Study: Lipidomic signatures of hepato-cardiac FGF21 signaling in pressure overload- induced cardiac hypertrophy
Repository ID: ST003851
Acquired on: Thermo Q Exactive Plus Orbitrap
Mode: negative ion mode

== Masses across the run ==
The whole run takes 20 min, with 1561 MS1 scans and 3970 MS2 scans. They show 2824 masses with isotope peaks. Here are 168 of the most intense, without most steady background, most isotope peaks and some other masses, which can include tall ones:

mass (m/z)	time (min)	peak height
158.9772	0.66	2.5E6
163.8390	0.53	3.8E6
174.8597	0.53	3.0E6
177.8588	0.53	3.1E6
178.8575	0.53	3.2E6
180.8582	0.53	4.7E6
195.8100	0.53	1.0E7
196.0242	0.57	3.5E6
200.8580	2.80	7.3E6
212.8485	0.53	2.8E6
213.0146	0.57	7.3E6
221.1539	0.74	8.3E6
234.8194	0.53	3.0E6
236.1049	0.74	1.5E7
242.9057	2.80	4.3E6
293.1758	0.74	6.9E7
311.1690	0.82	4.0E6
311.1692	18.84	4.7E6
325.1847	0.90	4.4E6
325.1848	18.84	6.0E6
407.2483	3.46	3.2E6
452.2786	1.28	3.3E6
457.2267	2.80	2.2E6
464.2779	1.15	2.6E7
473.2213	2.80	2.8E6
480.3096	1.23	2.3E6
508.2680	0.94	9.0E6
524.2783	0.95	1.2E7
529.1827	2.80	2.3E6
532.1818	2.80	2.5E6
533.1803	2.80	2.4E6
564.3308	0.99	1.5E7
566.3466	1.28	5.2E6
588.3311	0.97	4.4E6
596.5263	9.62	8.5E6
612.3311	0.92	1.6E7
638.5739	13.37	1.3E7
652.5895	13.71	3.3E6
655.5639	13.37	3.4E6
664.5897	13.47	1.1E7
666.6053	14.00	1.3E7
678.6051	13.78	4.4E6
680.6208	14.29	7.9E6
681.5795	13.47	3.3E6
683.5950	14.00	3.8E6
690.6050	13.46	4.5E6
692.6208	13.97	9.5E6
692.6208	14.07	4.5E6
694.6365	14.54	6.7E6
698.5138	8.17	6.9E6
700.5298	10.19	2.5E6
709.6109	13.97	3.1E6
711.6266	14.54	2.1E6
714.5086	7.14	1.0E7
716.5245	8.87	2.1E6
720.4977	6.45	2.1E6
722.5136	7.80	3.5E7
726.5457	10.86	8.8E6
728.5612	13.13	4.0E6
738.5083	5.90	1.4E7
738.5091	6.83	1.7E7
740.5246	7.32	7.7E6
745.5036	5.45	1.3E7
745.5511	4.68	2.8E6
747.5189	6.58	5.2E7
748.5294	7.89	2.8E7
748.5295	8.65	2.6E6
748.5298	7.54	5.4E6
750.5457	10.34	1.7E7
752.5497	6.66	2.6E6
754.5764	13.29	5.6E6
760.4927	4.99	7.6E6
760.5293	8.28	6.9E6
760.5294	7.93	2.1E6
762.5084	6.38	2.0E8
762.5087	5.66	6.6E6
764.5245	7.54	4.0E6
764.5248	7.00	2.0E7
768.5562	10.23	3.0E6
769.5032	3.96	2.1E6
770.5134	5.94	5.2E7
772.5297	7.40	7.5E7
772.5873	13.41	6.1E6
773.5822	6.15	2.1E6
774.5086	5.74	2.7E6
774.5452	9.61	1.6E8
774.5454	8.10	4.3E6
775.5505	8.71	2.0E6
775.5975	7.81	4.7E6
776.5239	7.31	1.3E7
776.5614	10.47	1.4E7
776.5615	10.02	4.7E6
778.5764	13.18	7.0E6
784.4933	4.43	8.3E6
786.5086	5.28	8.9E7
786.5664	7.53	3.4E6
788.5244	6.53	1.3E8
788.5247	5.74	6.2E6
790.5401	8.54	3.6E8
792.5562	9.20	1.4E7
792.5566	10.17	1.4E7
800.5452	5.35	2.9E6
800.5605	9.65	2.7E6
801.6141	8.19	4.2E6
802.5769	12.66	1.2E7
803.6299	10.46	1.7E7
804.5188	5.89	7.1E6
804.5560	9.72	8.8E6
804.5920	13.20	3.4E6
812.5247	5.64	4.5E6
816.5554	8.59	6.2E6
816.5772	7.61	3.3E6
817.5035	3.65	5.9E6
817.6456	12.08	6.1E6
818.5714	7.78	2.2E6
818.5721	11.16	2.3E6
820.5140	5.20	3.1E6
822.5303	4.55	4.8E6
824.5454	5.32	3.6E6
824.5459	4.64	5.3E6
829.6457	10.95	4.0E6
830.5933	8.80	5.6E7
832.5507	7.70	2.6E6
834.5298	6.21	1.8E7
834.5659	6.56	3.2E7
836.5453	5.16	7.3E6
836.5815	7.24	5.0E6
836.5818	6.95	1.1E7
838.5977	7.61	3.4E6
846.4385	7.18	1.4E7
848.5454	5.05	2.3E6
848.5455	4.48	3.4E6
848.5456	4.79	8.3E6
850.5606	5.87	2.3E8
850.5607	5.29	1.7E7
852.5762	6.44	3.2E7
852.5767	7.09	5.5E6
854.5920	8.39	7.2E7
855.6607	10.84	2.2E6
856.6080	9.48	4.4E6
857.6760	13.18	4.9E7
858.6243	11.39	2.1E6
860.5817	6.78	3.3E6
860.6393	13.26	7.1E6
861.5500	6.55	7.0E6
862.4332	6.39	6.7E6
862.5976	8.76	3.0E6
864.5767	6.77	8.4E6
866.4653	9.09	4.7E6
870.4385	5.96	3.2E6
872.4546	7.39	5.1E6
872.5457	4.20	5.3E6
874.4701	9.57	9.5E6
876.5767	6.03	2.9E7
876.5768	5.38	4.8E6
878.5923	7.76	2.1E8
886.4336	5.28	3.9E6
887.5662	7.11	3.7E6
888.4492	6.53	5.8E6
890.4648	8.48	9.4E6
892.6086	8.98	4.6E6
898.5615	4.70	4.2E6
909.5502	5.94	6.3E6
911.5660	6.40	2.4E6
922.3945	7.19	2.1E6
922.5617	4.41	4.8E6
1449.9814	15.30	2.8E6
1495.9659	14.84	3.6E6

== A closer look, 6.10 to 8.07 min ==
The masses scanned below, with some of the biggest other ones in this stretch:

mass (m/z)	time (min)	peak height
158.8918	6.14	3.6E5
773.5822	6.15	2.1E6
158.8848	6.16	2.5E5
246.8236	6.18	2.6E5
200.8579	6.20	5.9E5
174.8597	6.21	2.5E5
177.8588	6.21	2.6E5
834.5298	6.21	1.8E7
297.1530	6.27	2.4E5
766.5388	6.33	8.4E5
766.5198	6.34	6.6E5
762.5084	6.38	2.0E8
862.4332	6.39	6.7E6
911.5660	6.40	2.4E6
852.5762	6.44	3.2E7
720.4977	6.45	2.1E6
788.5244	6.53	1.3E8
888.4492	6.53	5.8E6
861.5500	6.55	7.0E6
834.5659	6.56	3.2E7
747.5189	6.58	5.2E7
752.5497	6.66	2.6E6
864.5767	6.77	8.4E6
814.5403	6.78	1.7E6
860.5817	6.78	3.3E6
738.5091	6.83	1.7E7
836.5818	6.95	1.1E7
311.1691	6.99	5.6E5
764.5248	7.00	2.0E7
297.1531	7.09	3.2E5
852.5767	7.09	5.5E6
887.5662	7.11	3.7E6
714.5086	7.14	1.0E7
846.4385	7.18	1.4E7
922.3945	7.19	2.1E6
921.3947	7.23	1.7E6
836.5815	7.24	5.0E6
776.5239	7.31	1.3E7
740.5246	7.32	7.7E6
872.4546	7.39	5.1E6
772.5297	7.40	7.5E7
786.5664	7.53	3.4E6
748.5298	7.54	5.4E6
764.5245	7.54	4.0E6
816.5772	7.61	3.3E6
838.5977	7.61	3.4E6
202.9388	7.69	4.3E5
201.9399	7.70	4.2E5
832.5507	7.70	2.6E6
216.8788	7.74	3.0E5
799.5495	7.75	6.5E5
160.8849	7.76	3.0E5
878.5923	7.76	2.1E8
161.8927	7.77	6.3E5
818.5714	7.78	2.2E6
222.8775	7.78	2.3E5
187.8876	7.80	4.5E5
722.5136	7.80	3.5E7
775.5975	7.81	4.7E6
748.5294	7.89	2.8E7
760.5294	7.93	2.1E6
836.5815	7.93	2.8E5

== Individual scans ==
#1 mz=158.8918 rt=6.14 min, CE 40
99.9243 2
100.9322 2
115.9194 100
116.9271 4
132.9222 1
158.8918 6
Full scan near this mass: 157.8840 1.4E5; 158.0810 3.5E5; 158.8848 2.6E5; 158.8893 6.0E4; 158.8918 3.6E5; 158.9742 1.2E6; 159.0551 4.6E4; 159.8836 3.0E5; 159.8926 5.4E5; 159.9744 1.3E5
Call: Reads as inorganic or metal-containing ion. Estimated probability 0.80. The spectrum may be mixed.

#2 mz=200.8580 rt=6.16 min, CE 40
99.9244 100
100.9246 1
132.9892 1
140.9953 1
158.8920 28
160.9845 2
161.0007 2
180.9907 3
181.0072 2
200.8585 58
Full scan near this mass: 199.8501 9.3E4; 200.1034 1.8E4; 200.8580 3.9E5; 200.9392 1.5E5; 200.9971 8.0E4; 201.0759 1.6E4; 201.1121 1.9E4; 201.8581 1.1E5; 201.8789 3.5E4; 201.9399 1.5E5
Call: Reads as inorganic or metal-containing ion. Estimated probability 0.80.

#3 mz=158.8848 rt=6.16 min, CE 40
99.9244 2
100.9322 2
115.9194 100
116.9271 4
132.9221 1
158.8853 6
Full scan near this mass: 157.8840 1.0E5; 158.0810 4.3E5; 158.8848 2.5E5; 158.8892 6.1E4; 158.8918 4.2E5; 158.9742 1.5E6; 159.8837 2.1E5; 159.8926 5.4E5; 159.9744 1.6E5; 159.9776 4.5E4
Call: Reads as inorganic or metal-containing ion. Estimated probability 0.80. The spectrum may be mixed.

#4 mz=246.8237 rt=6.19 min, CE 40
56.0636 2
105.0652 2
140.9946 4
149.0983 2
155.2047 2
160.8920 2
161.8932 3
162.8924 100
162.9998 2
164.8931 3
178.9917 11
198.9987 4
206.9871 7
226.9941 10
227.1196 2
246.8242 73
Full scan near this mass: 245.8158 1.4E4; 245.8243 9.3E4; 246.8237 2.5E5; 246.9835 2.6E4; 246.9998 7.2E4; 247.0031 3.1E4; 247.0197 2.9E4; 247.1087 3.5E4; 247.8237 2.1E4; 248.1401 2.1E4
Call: Reads as inorganic or metal-containing ion. Estimated probability 0.80.

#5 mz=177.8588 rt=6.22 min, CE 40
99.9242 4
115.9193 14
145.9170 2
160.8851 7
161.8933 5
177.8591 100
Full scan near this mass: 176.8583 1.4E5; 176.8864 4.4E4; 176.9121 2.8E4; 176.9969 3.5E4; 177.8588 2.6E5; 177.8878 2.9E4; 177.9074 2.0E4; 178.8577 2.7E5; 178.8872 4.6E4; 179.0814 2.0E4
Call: Reads as inorganic or metal-containing ion. Estimated probability 0.80.

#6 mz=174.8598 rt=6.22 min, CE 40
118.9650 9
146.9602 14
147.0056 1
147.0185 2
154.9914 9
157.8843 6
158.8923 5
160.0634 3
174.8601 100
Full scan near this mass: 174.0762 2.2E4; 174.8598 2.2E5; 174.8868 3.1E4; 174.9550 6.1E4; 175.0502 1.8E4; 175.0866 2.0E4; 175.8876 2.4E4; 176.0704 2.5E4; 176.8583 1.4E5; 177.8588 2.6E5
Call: Reads as inorganic or metal-containing ion. Estimated probability 0.80.

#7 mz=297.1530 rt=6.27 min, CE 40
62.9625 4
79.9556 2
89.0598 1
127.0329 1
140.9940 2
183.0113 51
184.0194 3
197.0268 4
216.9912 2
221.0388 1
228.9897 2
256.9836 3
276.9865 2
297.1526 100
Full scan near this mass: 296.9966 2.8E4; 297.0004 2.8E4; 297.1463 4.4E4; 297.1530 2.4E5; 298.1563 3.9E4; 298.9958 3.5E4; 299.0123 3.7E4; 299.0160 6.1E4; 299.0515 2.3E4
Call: Candidate ion formulas, none certain: C16H25O3S-, score 0.12. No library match.

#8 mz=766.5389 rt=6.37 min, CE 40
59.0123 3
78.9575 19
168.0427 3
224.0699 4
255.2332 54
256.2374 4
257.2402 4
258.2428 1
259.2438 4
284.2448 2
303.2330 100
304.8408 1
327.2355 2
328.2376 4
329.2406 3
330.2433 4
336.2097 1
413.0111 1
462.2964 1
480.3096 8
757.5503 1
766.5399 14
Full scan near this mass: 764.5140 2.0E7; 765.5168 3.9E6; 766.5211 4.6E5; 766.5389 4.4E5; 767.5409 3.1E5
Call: Likely formula C43H78NO8P ([M-H]-, ion C43H77NO8P-). Estimated probability 0.98. Likely class: Glycerophospholipids. The spectrum may be mixed.
Structure candidates for C43H78NO8P [M-H]-, most likely first: CCCCCC=CCC=CCC=CCC=CCCCC(=O)OC(COC(=O)CCCCCCCCCCCCCCC)COP(=O)(O)OCCN(C)C: 0.17 | CCC=CCC=CCC=CCC=CCCCCCCC(=O)OCC(COP(=O)(O)OCCN(C)C)OC(=O)CCCCCCCCCCCCCCC: 0.06 | other: 0.77
Annotated peaks: 255.2332 C16H31O2- | 259.2438 C19H31- | 303.2330 C20H31O2- | 480.3096 C23H47NO7P- | 766.5399 precursor

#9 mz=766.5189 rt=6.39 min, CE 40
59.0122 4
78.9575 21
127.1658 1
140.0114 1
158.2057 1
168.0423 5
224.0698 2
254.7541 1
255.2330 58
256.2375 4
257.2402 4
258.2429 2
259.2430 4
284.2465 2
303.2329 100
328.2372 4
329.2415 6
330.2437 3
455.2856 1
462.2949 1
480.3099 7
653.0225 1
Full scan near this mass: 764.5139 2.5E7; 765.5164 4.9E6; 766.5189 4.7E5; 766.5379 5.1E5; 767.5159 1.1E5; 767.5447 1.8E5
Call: Ion formula probably C46H73NO6P-. Another ion of the same compound would help confirm this. Estimated probability 0.84. The spectrum may be mixed.
Annotated peaks: 168.0423 C4H11NO4P- | 255.2330 C16H31O2- | 259.2430 C19H31- | 303.2329 C20H31O2-

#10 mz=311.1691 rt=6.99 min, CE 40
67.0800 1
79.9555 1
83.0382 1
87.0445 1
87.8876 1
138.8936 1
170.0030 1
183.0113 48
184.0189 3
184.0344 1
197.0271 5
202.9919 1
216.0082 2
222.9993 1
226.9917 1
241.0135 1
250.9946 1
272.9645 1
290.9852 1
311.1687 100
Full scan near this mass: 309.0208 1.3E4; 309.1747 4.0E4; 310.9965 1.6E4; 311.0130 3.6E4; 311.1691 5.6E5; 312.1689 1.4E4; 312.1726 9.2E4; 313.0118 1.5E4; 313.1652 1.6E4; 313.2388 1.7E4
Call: Ion formula probably C17H27O3S-. The call may need more than this one scan. Estimated probability 0.81.
Structure candidates for C17H28O3S [M-H]-, most likely first: 4-undecan-3-ylbenzenesulfonic acid, CCCCCCCCC(CC)c1ccc(S(=O)(=O)O)cc1: 0.09 | 4-undecan-6-ylbenzenesulfonic acid, CCCCCC(CCCCC)c1ccc(S(=O)(=O)O)cc1: 0.08 | C11-LAS, CCCCCCC(CCCC)c1ccc(S(=O)(=O)O)cc1: 0.05 | 4-undecan-2-ylbenzenesulfonic acid, CCCCCCCCCC(C)c1ccc(S(=O)(=O)O)cc1: 0.05 | other: 0.73
Annotated peaks: 183.0113 C8H7O3S- | 197.0271 C9H9O3S- | 311.1687 precursor

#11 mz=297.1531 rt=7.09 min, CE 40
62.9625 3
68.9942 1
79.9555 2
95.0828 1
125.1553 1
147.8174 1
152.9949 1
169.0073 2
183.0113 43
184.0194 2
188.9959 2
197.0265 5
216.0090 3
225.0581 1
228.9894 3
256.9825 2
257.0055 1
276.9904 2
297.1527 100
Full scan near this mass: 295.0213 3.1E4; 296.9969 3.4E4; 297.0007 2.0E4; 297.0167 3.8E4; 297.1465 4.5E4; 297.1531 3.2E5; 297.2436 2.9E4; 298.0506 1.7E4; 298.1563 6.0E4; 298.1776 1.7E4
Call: Candidate ion formulas, none certain: C16H25O3S-, score 0.25. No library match.

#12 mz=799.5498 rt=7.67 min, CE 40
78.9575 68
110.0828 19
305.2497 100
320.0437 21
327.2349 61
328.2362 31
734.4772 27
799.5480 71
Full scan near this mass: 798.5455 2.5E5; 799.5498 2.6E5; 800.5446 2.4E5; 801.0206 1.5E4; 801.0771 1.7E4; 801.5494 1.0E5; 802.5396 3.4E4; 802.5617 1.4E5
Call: Ion formula probably C44H80O10P-.

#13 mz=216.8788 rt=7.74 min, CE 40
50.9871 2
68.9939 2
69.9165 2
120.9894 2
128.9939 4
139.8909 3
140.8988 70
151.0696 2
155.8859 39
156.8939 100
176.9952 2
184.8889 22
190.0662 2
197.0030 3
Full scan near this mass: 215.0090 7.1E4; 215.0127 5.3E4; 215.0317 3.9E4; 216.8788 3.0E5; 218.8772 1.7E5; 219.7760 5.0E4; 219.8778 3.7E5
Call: Reads as inorganic or metal-containing ion. Estimated probability 0.80.

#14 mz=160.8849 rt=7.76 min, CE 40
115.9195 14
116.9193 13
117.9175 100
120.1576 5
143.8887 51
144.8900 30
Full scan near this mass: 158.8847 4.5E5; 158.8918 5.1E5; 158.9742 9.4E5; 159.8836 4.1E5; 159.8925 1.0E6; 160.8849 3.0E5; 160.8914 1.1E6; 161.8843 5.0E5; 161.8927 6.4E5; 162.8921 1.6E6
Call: Reads as inorganic or metal-containing ion. Estimated probability 0.80. The spectrum may be mixed.

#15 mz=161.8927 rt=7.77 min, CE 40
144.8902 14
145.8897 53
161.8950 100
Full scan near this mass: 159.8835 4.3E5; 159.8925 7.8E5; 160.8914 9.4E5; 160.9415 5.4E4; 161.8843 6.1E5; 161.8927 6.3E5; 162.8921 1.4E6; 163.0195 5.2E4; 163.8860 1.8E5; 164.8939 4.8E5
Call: Reads as inorganic or metal-containing ion. Estimated probability 0.80.

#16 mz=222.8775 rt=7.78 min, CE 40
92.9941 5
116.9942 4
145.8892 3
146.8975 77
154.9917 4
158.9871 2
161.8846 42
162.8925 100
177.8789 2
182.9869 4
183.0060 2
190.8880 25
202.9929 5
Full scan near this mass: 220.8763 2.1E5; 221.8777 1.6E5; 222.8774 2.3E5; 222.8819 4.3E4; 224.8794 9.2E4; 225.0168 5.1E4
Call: Reads as inorganic or metal-containing ion. Estimated probability 0.80.

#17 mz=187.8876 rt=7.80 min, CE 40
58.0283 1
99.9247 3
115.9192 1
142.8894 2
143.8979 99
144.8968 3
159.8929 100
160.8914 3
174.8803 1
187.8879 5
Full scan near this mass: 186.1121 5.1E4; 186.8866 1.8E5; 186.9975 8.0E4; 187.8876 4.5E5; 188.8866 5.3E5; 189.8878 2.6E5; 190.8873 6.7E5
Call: Reads as inorganic or metal-containing ion. Estimated probability 0.80.

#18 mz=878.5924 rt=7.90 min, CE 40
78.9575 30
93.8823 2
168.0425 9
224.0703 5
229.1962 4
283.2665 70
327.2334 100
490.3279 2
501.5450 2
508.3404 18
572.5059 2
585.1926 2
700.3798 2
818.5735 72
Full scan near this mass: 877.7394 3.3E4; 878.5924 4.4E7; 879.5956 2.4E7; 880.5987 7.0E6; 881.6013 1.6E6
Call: Tentatively the lipid PC 40:6 (C48H84NO8P, [M+HCOO]-).

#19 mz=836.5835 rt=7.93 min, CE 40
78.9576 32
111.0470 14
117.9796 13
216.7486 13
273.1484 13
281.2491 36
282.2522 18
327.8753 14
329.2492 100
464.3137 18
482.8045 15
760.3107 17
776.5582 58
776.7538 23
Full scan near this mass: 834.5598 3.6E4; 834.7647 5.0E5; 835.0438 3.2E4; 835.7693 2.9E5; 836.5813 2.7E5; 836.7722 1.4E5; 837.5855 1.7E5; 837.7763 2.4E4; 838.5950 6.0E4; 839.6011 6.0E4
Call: Likely formula C46H82NO7P ([M+HCOO]-, ion C47H83NO9P-). Estimated probability 0.80. Likely class: Glycerophospholipids.
Annotated peaks: 273.1484 C17H21O3- | 281.2491 C18H33O2- | 329.2492 C22H33O2- | 464.3137 C23H47NO6P- | 776.5582 C45H79NO7P- (C2H4O2 lost)

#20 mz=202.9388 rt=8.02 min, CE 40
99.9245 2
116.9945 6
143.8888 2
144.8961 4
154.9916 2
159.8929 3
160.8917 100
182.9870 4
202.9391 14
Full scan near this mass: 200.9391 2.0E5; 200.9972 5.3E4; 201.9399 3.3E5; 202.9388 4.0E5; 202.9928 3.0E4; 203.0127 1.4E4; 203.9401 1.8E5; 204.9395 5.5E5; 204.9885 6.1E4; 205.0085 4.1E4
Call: Reads as inorganic or metal-containing ion. Estimated probability 0.80.

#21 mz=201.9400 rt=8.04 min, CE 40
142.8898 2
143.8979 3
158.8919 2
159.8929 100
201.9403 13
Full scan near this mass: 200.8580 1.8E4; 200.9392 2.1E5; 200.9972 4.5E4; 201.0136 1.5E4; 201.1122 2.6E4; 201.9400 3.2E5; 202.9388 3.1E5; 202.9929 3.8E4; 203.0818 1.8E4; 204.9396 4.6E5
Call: Reads as inorganic or metal-containing ion. Estimated probability 0.80.

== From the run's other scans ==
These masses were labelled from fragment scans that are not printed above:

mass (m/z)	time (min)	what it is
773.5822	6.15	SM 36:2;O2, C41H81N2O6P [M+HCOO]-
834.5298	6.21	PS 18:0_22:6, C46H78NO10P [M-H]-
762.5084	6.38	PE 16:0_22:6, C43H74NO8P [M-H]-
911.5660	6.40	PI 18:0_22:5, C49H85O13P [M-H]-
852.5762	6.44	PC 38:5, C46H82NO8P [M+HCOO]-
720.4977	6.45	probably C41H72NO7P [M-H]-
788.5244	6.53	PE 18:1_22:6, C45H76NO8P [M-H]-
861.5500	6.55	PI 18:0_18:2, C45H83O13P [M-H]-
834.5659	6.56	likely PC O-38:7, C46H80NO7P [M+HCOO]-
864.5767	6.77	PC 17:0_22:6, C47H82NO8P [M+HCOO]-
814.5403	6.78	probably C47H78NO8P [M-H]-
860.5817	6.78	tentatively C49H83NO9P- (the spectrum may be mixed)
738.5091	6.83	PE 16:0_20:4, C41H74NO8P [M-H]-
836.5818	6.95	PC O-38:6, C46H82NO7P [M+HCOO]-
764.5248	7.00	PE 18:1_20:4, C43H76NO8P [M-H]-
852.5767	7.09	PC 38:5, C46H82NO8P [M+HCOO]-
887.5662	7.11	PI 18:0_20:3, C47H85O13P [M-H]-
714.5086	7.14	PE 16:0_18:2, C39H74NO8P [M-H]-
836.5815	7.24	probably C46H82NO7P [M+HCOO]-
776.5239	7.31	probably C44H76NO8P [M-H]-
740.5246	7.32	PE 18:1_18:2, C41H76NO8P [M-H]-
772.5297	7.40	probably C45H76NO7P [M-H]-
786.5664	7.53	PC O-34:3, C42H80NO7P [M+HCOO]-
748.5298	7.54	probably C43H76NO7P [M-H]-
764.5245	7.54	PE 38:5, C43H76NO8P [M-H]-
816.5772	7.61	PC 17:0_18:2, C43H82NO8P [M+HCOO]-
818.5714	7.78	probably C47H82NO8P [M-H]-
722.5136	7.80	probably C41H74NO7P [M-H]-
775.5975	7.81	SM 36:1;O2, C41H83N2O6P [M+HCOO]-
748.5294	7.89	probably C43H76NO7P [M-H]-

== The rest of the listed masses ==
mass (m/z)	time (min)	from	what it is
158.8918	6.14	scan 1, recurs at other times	probably an inorganic or metal-containing ion (perhaps background, or a peak's tail)
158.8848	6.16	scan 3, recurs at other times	probably an inorganic or metal-containing ion (perhaps background, or a peak's tail)
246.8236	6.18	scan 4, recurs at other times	probably an inorganic or metal-containing ion (perhaps background, or a peak's tail)
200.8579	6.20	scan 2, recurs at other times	probably an inorganic or metal-containing ion (perhaps background, or a peak's tail)
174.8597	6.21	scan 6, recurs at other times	probably an inorganic or metal-containing ion (perhaps background, or a peak's tail)
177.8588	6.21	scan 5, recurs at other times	probably an inorganic or metal-containing ion (perhaps background, or a peak's tail)
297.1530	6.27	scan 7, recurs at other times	unlabelled (perhaps background, or a peak's tail)
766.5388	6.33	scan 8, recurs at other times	probably C43H78NO8P [M-H]- (the spectrum may be mixed) (perhaps background, or a peak's tail)
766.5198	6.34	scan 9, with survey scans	probably an isotope peak of 762.5084, and not the ion that its scan alone suggests
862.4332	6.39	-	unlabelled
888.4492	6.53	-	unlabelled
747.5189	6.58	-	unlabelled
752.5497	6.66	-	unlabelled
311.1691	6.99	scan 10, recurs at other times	tentatively C17H27O3S- (perhaps background, or a peak's tail)
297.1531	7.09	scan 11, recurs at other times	unlabelled (perhaps background, or a peak's tail)
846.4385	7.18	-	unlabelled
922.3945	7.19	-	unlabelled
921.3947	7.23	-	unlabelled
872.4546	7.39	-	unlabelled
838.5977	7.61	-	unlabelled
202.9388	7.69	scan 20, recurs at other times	probably an inorganic or metal-containing ion (perhaps background, or a peak's tail)
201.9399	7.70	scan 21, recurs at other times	probably an inorganic or metal-containing ion (perhaps background, or a peak's tail)
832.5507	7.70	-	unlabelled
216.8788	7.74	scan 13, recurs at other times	probably an inorganic or metal-containing ion (perhaps background, or a peak's tail)
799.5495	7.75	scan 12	tentatively C44H80O10P-
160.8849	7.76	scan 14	probably an inorganic or metal-containing ion
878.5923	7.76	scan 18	tentatively PC 40:6, C48H84NO8P [M+HCOO]-
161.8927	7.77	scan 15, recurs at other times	probably an inorganic or metal-containing ion (perhaps background, or a peak's tail)
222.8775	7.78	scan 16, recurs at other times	probably an inorganic or metal-containing ion (perhaps background, or a peak's tail)
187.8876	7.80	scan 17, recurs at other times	probably an inorganic or metal-containing ion (perhaps background, or a peak's tail)
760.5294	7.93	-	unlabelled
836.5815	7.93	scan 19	probably C46H82NO7P [M+HCOO]-